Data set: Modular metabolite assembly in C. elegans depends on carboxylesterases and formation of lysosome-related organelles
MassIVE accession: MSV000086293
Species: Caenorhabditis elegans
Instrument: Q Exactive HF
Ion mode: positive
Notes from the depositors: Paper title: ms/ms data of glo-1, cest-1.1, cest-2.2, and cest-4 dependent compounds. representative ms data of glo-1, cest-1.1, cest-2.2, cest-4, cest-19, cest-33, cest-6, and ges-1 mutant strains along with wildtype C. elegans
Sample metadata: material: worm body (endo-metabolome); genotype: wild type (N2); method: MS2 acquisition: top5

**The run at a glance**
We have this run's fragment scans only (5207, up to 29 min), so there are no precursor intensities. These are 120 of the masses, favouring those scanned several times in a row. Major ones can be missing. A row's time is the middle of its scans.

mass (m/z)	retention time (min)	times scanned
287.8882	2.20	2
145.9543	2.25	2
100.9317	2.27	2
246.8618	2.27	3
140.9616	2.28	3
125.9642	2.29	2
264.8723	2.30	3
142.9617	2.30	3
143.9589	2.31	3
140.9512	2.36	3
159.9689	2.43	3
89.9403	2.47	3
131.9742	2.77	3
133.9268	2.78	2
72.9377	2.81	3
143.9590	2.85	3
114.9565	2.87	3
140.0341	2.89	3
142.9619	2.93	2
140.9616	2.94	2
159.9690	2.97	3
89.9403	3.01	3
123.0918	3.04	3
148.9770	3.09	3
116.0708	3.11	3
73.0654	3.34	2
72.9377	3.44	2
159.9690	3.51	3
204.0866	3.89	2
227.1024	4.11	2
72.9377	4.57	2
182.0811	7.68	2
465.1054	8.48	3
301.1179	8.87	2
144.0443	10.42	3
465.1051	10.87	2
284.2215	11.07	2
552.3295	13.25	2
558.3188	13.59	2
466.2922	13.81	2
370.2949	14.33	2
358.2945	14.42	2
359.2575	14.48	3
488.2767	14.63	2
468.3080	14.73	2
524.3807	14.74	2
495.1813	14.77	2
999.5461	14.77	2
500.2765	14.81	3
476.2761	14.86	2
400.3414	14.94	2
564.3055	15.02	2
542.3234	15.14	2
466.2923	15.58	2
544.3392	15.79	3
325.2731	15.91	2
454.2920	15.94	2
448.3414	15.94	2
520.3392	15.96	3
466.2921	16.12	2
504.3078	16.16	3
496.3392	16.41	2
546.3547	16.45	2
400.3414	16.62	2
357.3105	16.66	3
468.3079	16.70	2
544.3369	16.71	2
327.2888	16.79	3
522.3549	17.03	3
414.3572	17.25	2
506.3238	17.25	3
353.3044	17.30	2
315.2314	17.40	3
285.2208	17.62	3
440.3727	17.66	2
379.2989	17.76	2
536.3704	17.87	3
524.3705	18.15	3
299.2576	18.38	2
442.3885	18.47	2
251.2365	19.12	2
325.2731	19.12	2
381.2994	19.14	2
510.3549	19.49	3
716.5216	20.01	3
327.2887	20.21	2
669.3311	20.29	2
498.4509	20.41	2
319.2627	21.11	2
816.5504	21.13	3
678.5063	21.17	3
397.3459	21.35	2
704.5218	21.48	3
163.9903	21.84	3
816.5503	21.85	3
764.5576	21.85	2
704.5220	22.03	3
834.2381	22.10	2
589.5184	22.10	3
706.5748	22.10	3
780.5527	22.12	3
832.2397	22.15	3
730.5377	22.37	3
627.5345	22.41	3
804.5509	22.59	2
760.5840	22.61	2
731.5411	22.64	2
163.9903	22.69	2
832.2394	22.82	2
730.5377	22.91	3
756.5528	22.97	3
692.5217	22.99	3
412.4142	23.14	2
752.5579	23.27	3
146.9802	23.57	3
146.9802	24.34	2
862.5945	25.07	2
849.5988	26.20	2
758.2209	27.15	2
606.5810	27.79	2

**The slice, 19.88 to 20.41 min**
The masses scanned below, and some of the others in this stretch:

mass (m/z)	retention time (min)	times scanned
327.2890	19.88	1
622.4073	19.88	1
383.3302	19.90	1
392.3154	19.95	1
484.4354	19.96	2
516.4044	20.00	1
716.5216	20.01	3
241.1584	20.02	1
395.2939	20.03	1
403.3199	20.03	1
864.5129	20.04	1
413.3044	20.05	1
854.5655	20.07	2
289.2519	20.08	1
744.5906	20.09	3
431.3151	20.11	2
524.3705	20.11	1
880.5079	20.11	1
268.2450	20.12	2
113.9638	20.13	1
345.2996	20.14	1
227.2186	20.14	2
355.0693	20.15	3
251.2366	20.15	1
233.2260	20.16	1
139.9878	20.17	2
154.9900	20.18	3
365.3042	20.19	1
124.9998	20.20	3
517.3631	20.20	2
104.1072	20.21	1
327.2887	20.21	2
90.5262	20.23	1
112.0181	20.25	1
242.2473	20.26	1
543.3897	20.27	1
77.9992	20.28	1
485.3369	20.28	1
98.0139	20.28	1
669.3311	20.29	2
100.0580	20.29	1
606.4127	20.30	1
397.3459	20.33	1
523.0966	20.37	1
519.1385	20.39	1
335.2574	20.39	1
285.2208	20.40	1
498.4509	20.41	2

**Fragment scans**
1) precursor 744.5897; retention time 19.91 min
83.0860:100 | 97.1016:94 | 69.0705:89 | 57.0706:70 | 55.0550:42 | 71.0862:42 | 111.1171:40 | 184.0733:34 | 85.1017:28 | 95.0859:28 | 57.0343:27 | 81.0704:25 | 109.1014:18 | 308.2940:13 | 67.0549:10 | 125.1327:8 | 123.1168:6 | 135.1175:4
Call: Ion C42H83NO7P+, likely [M+H]+ of C42H82NO7P; structure open.
Assigned peaks:
  55.0550 C4H7+
  57.0343 C3H5O+
  57.0706 C4H9+
  67.0549 C5H7+
  69.0705 C5H9+
  71.0862 C5H11+
  81.0704 C6H9+
  83.0860 C6H11+
  85.1017 C6H13+
  95.0859 C7H11+
  97.1016 C7H13+
  109.1014 C8H13+
  111.1171 C8H15+
  123.1168 C9H15+
  125.1327 C9H17+
  135.1175 C10H15+
  184.0733 C5H15NO4P+

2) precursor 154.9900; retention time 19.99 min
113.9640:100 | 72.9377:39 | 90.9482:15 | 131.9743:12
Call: Reads as inorganic or metal-containing ion.

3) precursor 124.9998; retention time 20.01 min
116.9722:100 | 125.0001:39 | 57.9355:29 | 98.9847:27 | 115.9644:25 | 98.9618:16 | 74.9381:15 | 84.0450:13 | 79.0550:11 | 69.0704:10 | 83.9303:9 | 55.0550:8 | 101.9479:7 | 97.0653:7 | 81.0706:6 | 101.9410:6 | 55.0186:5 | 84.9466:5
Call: The ion is C2H6O4P+. May be an in-source fragment. Much of the strong signal is not assigned to this ion.

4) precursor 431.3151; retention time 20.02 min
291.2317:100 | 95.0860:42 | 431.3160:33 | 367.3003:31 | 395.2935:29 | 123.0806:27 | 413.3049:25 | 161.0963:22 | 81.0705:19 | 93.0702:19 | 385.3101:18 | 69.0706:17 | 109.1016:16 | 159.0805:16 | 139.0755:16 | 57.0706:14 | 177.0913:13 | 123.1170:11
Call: The ion is C27H43O4+.
Assigned peaks:
  57.0706 C4H9+
  69.0706 C5H9+
  81.0705 C6H9+
  93.0702 C7H9+
  95.0860 C7H11+
  109.1016 C8H13+
  123.0806 C8H11O+
  123.1170 C9H15+
  139.0755 C8H11O2+
  159.0805 C11H11O+
  161.0963 C11H13O+
  177.0913 C11H13O2+
  367.3003 C26H39O+ (CH2O2 + H2O lost)
  431.3160 precursor
Candidates for C27H42O4 [M+H]+, with the chance of each:
  CC(C)CCCC(C)C1CCC(C2=CC3OC34CC(O)CCC4(C)C2=O)C1(C)CC=O: 6%
  CC(C)CCCC(C)C1CCC2C3CCC45OOC(O4)C(=O)C=CC5(C)C3CCC12C: 5%
  CC(C)CCCC(C)C1CCC2C3C4OCC5(CCC(=O)CC5(O)C4=O)C3CCC12C: 5%
  CC(C)CCCC(C)C1CCC23OC24C=CC25CC(O)CCC2(C)C4(CCC13C)OO5: 3%
  none of these: 81%

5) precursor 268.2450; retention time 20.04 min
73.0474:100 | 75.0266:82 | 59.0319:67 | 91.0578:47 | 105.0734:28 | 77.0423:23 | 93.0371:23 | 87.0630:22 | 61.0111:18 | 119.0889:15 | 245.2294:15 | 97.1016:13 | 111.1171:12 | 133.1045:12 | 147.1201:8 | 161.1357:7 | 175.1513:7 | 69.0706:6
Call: No annotation.

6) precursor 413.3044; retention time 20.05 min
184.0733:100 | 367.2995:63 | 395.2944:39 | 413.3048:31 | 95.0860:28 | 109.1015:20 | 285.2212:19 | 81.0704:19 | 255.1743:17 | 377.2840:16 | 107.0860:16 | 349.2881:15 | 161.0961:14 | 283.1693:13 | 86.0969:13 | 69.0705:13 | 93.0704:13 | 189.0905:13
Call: Precursor loses 2 H2O to 377.2840, CH2O2 to 367.2995. By mass alone: 109.1015 C8H13+, 107.0860 C8H11+, 95.0860 C7H11+, 93.0704 C7H9+, 86.0969 C5H12N+, 81.0704 C6H9+, 69.0705 C5H9+.

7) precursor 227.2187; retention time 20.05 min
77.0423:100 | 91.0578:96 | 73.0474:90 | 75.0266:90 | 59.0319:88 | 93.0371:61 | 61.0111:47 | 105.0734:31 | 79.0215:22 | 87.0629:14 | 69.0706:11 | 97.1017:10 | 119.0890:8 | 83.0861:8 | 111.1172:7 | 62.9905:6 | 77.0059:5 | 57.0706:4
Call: Unknown.

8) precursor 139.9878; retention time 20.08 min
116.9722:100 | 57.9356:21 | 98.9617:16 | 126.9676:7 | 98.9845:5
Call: Reads as nickel adduct ion (NiC4H6N2+).

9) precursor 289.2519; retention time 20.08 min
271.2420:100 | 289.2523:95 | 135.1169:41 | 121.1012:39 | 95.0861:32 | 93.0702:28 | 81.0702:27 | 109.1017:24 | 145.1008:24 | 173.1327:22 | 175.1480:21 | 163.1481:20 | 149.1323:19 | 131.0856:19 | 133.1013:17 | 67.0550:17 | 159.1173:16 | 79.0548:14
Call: Ion C20H33O+, likely [M+H-H2O]+ of C20H34O2; structure open. Likely class: Fatty Acyls.
Assigned peaks:
  67.0550 C5H7+
  79.0548 C6H7+
  81.0702 C6H9+
  93.0702 C7H9+
  95.0861 C7H11+
  109.1017 C8H13+
  121.1012 C9H13+
  131.0856 C10H11+
  133.1013 C10H13+
  135.1169 C10H15+
  145.1008 C11H13+
  149.1323 C11H17+
  159.1173 C12H15+
  163.1481 C12H19+
  173.1327 C13H17+
  175.1480 C13H19+
  271.2420 C20H31+ (H2O lost)
  289.2523 precursor

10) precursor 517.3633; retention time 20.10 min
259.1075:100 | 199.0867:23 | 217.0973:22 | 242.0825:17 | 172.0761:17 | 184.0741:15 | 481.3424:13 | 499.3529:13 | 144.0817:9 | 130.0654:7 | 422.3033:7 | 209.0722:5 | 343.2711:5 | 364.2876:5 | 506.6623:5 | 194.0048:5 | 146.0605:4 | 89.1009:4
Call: Best ion formula, uncertain: C30H49N2O5+.

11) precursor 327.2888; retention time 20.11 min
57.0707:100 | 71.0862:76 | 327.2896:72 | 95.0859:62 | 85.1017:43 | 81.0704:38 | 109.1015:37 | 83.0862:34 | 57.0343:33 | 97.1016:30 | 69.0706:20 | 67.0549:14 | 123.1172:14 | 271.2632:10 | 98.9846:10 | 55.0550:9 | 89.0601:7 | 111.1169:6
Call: [M+H-H2O]+ of MG 17:0, C20H40O4.
Assigned peaks:
  55.0550 C4H7+
  57.0343 C3H5O+
  57.0707 C4H9+
  67.0549 C5H7+
  69.0706 C5H9+
  71.0862 C5H11+
  81.0704 C6H9+
  83.0862 C6H11+
  85.1017 C6H13+
  95.0859 C7H11+
  97.1016 C7H13+
  109.1015 C8H13+
  111.1169 C8H15+
  123.1172 C9H15+
  271.2632 C17H35O2+ (C3H4O lost)
  327.2896 precursor

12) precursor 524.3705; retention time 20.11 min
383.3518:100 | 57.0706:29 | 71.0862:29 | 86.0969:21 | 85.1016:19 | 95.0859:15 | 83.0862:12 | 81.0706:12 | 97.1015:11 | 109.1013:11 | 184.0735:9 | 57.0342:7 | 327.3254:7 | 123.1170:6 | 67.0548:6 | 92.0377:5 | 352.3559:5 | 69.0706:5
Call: The ion is C26H55NO7P+. Likely class: Glycerophospholipids.
Assigned peaks:
  57.0342 C3H5O+
  57.0706 C4H9+
  67.0548 C5H7+
  69.0706 C5H9+
  71.0862 C5H11+
  81.0706 C6H9+
  83.0862 C6H11+
  85.1016 C6H13+
  86.0969 C5H12N+
  95.0859 C7H11+
  97.1015 C7H13+
  109.1013 C8H13+
  123.1170 C9H15+
  184.0735 C5H15NO4P+

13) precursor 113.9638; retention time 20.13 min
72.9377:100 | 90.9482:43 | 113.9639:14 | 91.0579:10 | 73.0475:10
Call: Reads as iron adduct ion (FeC2H4NO+).

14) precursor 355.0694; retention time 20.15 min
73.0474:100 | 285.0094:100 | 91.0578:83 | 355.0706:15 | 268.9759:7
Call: Reads as siloxane background ion.

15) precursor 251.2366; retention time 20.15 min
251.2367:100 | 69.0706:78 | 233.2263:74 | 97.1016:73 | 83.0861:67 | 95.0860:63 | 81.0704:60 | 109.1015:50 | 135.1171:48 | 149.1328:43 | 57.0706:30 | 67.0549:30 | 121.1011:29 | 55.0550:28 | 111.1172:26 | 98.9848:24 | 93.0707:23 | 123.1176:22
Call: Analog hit: FA 18:1 | [M+H-H2O]+ | delta -14.0157 | -CH2. That gives C17H31O+.
Assigned peaks:
  55.0550 C4H7+
  57.0706 C4H9+
  67.0549 C5H7+
  69.0706 C5H9+
  81.0704 C6H9+
  83.0861 C6H11+
  93.0707 C7H9+
  95.0860 C7H11+
  97.1016 C7H13+
  109.1015 C8H13+
  111.1172 C8H15+
  121.1011 C9H13+
  123.1176 C9H15+
  135.1171 C10H15+
  149.1328 C11H17+
  233.2263 C17H29+ (H2O lost)
  251.2367 precursor

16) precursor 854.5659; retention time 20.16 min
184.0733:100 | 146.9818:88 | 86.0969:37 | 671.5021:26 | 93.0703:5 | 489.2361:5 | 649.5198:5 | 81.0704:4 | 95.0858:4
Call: The ion is C48H82NNaO8P+. Another ion of the same compound would help confirm this.
Assigned peaks:
  81.0704 C6H9+
  86.0969 C5H12N+
  93.0703 C7H9+
  95.0858 C7H11+
  146.9818 C2H5NaO4P+

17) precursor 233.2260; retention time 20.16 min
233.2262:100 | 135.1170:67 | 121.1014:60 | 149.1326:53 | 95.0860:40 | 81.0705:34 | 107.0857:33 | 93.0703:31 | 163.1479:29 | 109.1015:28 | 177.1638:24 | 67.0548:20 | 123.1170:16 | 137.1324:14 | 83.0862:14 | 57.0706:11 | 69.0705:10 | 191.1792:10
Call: The ion is C17H29+.
Assigned peaks:
  57.0706 C4H9+
  67.0548 C5H7+
  69.0705 C5H9+
  81.0705 C6H9+
  83.0862 C6H11+
  93.0703 C7H9+
  95.0860 C7H11+
  107.0857 C8H11+
  109.1015 C8H13+
  121.1014 C9H13+
  123.1170 C9H15+
  135.1170 C10H15+ (C7H14 lost)
  137.1324 C10H17+ (C7H12 lost)
  149.1326 C11H17+ (C6H12 lost)
  163.1479 C12H19+ (C5H10 lost)
  177.1638 C13H21+ (C4H8 lost)
  191.1792 C14H23+ (C3H6 lost)
  233.2262 precursor
Candidates for C17H30O [M+H-H2O]+, with the chance of each:
  heptadeca-7,9,12-trien-6-ol, CCCCC=CCC=CC=CC(O)CCCCC: 8%
  C=CCCCCCC(O)C=CC=CCCCCC (in silico): 4%
  none of these: 88%

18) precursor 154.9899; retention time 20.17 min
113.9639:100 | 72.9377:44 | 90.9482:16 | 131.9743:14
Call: Reads as inorganic or metal-containing ion.

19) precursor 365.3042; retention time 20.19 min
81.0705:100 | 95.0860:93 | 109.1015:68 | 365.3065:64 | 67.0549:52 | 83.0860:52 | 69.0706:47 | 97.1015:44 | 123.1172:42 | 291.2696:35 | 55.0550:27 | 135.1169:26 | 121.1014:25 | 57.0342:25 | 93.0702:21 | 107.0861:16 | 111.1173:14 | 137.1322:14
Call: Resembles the [M+H-H2O]+ spectrum of MG 16:1 (m/z 311.2581); the precursor differs by +C4H6. Ion formula C23H41O3+. Treat the relationship as a lead only.
Assigned peaks:
  55.0550 C4H7+
  57.0342 C3H5O+
  67.0549 C5H7+
  69.0706 C5H9+
  81.0705 C6H9+
  83.0860 C6H11+
  93.0702 C7H9+
  95.0860 C7H11+
  97.1015 C7H13+
  107.0861 C8H11+
  109.1015 C8H13+
  111.1173 C8H15+
  121.1014 C9H13+
  123.1172 C9H15+
  135.1169 C10H15+
  137.1322 C10H17+
  291.2696 C20H35O+ (C3H6O2 lost)
  365.3065 precursor

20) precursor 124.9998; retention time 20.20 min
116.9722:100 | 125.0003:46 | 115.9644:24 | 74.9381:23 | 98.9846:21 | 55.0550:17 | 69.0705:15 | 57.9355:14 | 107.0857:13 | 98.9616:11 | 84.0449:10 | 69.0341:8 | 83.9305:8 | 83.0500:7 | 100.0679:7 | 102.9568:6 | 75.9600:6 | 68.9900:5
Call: Reads as inorganic or metal-containing ion. This scan alone may not settle the call.

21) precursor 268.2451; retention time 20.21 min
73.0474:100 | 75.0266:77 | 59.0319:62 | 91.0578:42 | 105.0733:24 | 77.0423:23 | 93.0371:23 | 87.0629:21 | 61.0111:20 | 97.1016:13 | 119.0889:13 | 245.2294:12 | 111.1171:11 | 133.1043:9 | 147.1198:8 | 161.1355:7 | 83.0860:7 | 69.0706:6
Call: No annotation.

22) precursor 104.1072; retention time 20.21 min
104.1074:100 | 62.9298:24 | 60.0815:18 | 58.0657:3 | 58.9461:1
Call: The ion is C5H14NO+.

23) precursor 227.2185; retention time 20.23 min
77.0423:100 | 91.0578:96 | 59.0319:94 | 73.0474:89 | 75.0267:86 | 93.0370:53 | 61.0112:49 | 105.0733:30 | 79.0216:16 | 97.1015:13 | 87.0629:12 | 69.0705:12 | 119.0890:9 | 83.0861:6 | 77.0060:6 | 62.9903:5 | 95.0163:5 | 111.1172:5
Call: No confident match or formula.

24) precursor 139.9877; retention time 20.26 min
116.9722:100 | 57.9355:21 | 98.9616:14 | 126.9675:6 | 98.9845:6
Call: Reads as inorganic or metal-containing ion.

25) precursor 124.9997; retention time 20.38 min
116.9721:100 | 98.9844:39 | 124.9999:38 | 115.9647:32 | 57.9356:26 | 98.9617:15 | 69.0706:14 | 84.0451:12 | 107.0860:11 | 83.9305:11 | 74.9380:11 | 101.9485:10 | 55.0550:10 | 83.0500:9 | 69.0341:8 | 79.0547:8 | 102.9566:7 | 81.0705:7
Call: The ion is C2H6O4P+. May be an in-source fragment.

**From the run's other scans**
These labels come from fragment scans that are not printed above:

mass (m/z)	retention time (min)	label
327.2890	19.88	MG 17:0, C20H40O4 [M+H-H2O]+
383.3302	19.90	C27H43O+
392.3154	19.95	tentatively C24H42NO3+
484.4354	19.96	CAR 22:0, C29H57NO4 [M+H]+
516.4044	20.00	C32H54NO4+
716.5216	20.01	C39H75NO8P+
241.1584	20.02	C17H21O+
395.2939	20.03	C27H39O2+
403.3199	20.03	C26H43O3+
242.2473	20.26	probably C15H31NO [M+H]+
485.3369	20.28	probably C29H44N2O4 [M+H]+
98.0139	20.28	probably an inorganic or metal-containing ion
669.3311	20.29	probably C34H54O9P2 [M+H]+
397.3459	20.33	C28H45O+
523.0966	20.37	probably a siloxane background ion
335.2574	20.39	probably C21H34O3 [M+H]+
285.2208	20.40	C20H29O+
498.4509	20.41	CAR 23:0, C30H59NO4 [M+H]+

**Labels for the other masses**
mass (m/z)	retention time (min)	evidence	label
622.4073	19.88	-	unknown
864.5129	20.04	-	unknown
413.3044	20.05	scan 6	unknown
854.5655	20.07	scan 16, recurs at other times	probably C48H82NNaO8P+ (perhaps background, or a peak's tail)
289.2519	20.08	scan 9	probably C20H34O2 [M+H-H2O]+
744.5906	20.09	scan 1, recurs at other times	probably C42H82NO7P [M+H]+ (perhaps background, or a peak's tail)
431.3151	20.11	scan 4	C27H43O4+
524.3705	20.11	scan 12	C26H55NO7P+
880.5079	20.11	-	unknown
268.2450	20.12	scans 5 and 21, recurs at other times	unknown (perhaps background, or a peak's tail)
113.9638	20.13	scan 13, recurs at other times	probably an iron adduct ion (perhaps background, or a peak's tail)
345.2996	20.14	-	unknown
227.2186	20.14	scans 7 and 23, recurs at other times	unknown (perhaps background, or a peak's tail)
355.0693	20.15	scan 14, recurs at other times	probably a siloxane background ion (perhaps background, or a peak's tail)
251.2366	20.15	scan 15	C17H31O+
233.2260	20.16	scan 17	C17H29+
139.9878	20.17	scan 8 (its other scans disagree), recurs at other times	probably a nickel adduct ion (perhaps background, or a peak's tail)
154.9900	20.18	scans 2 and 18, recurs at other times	probably an inorganic or metal-containing ion (perhaps background, or a peak's tail)
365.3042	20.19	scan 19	C23H41O3+
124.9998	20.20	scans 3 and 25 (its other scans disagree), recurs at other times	probably C2H6O4P+ (the spectrum may be mixed) (perhaps background, or a peak's tail)
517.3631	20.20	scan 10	tentatively C30H49N2O5+
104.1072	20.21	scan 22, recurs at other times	probably C5H14NO+ (perhaps background, or a peak's tail)
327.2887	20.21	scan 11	MG 17:0, C20H40O4 [M+H-H2O]+
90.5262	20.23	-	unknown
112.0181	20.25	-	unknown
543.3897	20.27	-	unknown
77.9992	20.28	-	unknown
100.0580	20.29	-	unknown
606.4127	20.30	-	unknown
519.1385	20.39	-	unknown